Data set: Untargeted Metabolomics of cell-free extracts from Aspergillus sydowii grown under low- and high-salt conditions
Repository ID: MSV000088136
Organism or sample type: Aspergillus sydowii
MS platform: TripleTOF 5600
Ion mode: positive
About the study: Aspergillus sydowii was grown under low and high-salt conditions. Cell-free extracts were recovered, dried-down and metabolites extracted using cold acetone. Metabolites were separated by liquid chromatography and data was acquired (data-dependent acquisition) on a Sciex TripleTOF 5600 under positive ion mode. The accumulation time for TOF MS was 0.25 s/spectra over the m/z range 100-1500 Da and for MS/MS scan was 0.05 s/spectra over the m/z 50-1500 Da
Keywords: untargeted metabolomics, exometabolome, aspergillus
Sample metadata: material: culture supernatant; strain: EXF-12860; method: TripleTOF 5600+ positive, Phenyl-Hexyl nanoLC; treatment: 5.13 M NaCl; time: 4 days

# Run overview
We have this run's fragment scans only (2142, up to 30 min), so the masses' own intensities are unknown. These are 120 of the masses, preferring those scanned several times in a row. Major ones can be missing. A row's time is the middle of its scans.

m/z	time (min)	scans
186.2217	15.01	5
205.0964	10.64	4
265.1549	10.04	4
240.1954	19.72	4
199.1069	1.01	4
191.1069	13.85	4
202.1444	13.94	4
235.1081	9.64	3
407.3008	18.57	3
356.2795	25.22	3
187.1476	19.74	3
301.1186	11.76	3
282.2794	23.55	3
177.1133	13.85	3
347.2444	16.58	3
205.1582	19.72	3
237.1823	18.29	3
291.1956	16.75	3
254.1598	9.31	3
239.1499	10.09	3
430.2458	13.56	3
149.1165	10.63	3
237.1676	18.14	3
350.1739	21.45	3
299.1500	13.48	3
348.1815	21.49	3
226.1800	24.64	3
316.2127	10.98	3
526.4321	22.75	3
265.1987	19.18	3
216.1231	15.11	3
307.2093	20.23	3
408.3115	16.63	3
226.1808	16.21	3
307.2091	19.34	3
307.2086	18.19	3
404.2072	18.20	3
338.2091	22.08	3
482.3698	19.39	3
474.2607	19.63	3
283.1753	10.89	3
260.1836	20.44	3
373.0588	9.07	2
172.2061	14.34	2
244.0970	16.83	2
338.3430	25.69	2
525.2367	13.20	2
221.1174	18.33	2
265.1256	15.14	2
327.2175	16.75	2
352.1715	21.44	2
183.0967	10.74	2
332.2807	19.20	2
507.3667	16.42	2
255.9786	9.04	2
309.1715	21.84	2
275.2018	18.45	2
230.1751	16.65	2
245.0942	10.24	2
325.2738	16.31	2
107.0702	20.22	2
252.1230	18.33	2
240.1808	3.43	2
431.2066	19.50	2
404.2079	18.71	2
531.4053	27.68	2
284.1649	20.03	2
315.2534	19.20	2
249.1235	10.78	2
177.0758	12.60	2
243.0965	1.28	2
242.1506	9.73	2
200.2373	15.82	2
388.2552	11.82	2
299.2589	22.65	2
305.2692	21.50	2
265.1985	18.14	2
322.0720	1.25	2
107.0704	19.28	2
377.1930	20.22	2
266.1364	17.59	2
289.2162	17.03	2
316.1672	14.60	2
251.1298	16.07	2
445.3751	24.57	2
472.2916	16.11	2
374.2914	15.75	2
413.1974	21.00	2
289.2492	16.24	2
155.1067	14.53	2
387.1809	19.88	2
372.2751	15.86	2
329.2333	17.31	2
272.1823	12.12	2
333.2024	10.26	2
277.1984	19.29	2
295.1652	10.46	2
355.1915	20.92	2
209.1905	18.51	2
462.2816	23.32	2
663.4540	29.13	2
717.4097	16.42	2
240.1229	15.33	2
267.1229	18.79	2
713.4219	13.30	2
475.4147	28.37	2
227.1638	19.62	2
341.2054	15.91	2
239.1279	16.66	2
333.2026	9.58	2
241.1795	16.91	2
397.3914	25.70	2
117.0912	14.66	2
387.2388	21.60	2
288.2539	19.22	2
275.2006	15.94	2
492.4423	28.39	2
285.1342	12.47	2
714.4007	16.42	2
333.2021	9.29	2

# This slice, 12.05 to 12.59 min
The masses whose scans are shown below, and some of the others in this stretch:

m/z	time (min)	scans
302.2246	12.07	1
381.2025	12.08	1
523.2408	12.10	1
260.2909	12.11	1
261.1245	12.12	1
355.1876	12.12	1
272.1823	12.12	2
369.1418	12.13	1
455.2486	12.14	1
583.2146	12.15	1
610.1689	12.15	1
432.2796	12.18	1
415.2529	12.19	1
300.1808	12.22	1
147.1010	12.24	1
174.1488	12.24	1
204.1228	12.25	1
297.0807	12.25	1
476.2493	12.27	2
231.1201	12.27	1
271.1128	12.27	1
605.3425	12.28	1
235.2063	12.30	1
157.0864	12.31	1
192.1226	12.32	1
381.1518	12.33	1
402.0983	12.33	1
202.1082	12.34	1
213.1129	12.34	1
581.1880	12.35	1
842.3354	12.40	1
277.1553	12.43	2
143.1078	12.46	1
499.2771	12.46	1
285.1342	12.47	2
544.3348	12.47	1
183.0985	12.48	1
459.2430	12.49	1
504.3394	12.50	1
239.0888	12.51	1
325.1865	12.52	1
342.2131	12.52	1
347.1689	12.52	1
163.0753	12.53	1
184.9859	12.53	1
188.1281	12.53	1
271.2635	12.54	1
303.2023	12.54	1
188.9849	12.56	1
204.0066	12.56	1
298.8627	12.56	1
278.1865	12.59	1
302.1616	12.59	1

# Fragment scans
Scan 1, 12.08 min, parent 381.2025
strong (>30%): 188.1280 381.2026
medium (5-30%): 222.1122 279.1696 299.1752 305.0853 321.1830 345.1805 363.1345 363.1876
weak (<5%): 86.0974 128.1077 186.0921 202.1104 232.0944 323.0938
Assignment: Neutral losses: 2 H2O to 345.1805, C2H4O2 to 321.1830. Candidate ion formulas, none certain: C19H29N2O6+ 0.19.

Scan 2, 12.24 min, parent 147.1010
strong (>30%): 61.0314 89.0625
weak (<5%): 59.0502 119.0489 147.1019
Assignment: Best ion formula, uncertain: C7H15O3+. The call may need more than this one scan. Some main peaks are unassigned, so the spectrum may be mixed.

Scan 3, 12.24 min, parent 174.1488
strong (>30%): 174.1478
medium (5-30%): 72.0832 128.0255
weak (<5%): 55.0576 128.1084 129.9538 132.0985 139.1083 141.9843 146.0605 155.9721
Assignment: The ion is C9H20NO2+.

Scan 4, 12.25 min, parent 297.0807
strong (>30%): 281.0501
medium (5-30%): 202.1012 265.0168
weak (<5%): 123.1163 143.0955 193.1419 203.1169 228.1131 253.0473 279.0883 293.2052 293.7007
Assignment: Reads as siloxane background ion. (p = 0.95)

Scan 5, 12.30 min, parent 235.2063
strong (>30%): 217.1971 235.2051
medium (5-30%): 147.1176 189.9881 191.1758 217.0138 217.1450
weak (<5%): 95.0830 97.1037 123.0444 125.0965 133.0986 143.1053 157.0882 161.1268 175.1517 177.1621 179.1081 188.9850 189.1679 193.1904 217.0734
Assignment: The ion is C16H27O+. (p = 0.98).
Annotated peaks:
  125.0965 C8H13O+ (C8H14 lost)
  147.1176 C11H15+ (C5H12O lost)
  217.1971 C16H25+ (H2O lost)
  235.2051 precursor

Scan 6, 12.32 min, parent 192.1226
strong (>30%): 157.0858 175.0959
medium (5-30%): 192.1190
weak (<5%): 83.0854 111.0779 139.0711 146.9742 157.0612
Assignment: [M+NH4]+ of C8H14O4; best candidate, uncertain: Suberic acid, O=C(O)CCCCCCC(=O)O. (p = 0.53).
Annotated peaks:
  157.0858 C8H13O3+ (H2O + NH3 lost)
  175.0959 C8H15O4+ (NH3 lost)
Candidates for C8H14O4 [M+NH4]+, with the chance of each:
  Suberic acid, O=C(O)CCCCCCC(=O)O, p=53%
  2-Propylglutaric acid, CCCC(CCC(=O)O)C(=O)O, p=5%
  something else, p=42%

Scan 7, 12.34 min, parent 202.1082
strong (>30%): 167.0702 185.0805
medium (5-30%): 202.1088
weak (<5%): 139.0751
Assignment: The ion is C9H16NO4+. (p = 1.00).
Annotated peaks:
  139.0751 C8H11O2+ (CH5NO2 lost)
  167.0702 C9H11O3+ (H2O + NH3 lost)
  185.0805 C9H13O4+ (NH3 lost)
  202.1088 precursor

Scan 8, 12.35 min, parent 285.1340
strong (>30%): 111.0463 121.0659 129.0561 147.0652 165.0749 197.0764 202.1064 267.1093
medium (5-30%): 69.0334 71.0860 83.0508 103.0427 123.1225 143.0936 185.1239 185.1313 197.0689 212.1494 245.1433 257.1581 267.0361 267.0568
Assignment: The ion is C14H21O6+. This scan alone may not settle the call.

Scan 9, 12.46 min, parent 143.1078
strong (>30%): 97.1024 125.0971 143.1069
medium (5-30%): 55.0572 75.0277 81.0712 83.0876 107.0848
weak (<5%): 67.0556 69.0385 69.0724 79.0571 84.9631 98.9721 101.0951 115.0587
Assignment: Likely formula C8H14O2 ([M+H]+, ion C8H15O2+). This scan alone may not settle the call. (p = 0.72).
Annotated peaks:
  81.0712 C6H9+ (C2H6O2 lost)
  97.1024 C7H13+ (CH2O2 lost)
  107.0848 C8H11+ (2 H2O lost)
  125.0971 C8H13O+ (H2O lost)
  143.1069 precursor
Candidates for C8H14O2 [M+H]+, with the chance of each:
  CCCC1CCCC(=O)O1, p=16%
  2-hydroxy-2,5,5-trimethylcyclopentan-1-one, CC1(C)CCC(C)(O)C1=O, p=3%
  something else, p=81%

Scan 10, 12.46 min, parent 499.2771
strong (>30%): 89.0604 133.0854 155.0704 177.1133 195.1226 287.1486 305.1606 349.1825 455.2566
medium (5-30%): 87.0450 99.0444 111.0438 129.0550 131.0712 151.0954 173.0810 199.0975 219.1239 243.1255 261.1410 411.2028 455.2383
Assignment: Likely formula C22H42O12 ([M+H]+, ion C22H43O12+). (p = 0.80).
Annotated peaks:
  87.0450 C4H7O2+
  89.0604 C4H9O2+
  99.0444 C5H7O2+
  111.0438 C6H7O2+
  129.0550 C6H9O3+
  131.0712 C6H11O3+
  133.0854 C6H13O3+
  155.0704 C8H11O3+
  173.0810 C8H13O4+
  177.1133 C8H17O4+
  195.1226 C8H19O5+
  199.0975 C10H15O4+
  219.1239 C10H19O5+
  305.1606 C14H25O7+ (C8H18O5 lost)
  411.2028 C21H31O8+
Candidates for C22H42O12 [M+H]+, with the chance of each:
  OCCOCCOCCOCCOC1COC2C(OCCOCCOCCOCCO)COC12, p=19%
  O=C(CCCCC(=O)OCCOCCOCCOCCO)OCCOCCOCCOCCO, p=17%
  something else, p=64%

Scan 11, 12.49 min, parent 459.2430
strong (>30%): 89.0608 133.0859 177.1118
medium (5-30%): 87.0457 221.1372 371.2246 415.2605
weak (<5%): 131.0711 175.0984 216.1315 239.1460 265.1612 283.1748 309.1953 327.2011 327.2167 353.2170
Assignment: Likely formula C19H38O12 ([M+H]+, ion C19H39O12+). (p = 0.75).
Annotated peaks:
  89.0608 C4H9O2+
  133.0859 C6H13O3+
  177.1118 C8H17O4+
Candidates for C19H38O12 [M+H]+, with the chance of each:
  O=C(O)OCCOCCOCCOCCOCCOCCOCCOCCOCCO, p=29%
  something else, p=71%

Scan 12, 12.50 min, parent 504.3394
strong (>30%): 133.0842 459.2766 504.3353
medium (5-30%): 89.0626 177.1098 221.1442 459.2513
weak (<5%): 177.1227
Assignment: Best ion formula, uncertain: C22H50NO11+. The call may need more than this one scan.

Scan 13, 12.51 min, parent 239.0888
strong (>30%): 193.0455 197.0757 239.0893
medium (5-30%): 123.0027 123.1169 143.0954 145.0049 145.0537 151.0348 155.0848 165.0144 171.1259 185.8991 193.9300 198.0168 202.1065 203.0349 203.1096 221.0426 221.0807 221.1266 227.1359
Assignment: Unassigned.

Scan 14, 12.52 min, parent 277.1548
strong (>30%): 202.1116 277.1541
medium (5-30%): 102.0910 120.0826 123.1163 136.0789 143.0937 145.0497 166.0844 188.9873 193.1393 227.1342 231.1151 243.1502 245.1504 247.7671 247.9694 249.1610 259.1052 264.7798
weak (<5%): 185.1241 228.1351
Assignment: The ion is C15H21N2O3+. This scan alone may not settle the call.

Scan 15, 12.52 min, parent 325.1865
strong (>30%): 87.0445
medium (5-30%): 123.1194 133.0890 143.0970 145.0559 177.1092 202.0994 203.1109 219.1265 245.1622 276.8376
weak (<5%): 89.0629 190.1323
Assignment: [M+H]+ of C14H28O8; best candidate, uncertain: formylmethyl hexaethylene glycol, O=CCOCCOCCOCCOCCOCCOCCO. (p = 0.50).
Annotated peaks:
  87.0445 C4H7O2+
Candidates for C14H28O8 [M+H]+, with the chance of each:
  formylmethyl hexaethylene glycol, O=CCOCCOCCOCCOCCOCCOCCO, p=50%
  something else, p=50%

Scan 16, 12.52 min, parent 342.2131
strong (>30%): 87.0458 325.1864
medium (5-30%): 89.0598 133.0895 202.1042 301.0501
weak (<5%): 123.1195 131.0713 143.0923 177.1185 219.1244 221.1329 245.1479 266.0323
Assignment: Comes out with scan 15, and together they fit one molecule, C14H28O8, as [M+H]+ there and [M+NH4]+ here. Without that clue: Neutral losses: NH3 to 325.1864. By mass alone: 89.0598 C4H9O2+.

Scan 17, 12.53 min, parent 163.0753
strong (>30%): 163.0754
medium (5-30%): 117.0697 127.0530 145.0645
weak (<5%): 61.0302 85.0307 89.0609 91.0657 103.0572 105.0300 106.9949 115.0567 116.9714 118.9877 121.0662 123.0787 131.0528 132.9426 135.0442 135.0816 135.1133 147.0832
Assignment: Best ion formula, uncertain: C10H11O2+. This scan alone may not settle the call. (p = 0.87).
Annotated peaks:
  117.0697 C9H9+ (CH2O2 lost)
  121.0662 C8H9O+ (C2H2O lost)
  135.0442 C8H7O2+ (C2H4 lost)
  135.0816 C9H11O+ (CO lost)
  145.0645 C10H9O+ (H2O lost)
  163.0754 precursor

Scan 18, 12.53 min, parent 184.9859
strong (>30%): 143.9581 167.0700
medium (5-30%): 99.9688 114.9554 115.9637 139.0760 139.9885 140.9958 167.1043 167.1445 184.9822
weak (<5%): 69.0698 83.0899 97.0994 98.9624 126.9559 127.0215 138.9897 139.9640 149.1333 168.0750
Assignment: Reads as inorganic or metal-containing ion. (p = 0.80)

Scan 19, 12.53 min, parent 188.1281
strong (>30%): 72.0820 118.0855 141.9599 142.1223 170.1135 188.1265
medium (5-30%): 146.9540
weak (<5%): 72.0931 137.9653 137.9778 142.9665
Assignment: Neutral losses: CH2O2 to 142.1223. By mass alone: 118.0855 C5H12NO2+, 72.0820 C4H10N+.

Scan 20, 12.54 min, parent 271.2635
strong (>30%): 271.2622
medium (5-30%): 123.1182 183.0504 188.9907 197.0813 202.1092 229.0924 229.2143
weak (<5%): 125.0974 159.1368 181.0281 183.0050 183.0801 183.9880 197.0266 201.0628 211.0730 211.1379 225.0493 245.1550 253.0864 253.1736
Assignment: Best ion formula, uncertain: C17H35O2+.

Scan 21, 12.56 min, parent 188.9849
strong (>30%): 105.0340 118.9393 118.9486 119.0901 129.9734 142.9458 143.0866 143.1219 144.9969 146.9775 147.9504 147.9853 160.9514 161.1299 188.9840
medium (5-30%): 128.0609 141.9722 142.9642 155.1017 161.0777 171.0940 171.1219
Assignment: Unknown.

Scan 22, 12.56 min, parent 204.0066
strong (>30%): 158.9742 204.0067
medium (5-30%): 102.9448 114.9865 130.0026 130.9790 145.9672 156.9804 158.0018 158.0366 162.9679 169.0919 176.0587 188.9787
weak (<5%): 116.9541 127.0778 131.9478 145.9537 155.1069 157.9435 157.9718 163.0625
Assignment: Reads as inorganic or metal-containing ion. (p = 0.80)

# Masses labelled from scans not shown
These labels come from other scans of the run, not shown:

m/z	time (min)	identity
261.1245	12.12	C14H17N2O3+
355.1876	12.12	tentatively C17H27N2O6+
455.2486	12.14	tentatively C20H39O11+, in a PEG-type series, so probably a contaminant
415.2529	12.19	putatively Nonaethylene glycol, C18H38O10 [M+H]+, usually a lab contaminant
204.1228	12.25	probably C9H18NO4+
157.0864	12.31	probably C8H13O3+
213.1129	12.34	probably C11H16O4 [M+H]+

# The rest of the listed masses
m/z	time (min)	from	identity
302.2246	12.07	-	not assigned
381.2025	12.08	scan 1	not assigned
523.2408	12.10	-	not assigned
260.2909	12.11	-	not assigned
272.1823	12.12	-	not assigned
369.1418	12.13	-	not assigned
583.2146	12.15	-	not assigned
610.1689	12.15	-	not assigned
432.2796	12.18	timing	probably [M+NH4]+ of the molecule that gives 415.2529 (putatively Nonaethylene glycol), usually a lab contaminant
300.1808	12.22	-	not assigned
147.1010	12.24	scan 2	tentatively C7H15O3+ (the spectrum may be mixed)
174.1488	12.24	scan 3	probably C9H20NO2+
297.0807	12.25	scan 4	probably a siloxane background ion
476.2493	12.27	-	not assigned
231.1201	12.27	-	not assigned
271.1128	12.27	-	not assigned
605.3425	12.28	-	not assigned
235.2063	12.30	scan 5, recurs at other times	C16H27O+ (perhaps background, or a peak's tail)
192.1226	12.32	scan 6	tentatively Suberic acid, C8H14O4 [M+NH4]+
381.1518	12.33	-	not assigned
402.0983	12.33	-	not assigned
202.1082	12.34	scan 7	C9H16NO4+
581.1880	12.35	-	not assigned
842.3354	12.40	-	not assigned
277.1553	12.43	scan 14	probably C15H21N2O3+
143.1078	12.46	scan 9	probably C8H14O2 [M+H]+
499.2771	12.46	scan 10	probably C22H42O12 [M+H]+, in a PEG-type series, so probably a contaminant
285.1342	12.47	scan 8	probably C14H21O6+
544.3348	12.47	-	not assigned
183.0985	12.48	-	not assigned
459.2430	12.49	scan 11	probably C19H38O12 [M+H]+
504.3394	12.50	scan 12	tentatively C22H50NO11+
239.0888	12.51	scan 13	not assigned
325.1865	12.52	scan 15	tentatively formylmethyl hexaethylene glycol, C14H28O8 [M+H]+, usually a lab contaminant
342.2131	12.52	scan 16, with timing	probably [M+NH4]+ of the molecule that gives 325.1865 (tentatively formylmethyl hexaethylene glycol), usually a lab contaminant
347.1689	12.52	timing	probably [M+Na]+ of the molecule that gives 325.1865 (tentatively formylmethyl hexaethylene glycol), usually a lab contaminant
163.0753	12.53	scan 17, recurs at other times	tentatively C10H11O2+ (perhaps background, or a peak's tail)
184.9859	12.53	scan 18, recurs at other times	probably an inorganic or metal-containing ion (perhaps background, or a peak's tail)
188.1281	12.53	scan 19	not assigned
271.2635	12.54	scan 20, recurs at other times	tentatively C17H35O2+ (perhaps background, or a peak's tail)
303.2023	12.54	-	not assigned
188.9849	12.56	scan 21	not assigned
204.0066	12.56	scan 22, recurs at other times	probably an inorganic or metal-containing ion (perhaps background, or a peak's tail)
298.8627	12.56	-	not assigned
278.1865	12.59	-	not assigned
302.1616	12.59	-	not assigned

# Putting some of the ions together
- At 12.19 min, 2 masses probably come from one molecule, putatively Nonaethylene glycol (C18H38O10), usually a lab contaminant: 415.2529 [M+H]+ and 432.2796 [M+NH4]+.
- At 12.52 min, 3 masses probably come from one molecule, tentatively formylmethyl hexaethylene glycol (C14H28O8), usually a lab contaminant: 325.1865 [M+H]+, 347.1689 [M+Na]+ and 342.2131 [M+NH4]+.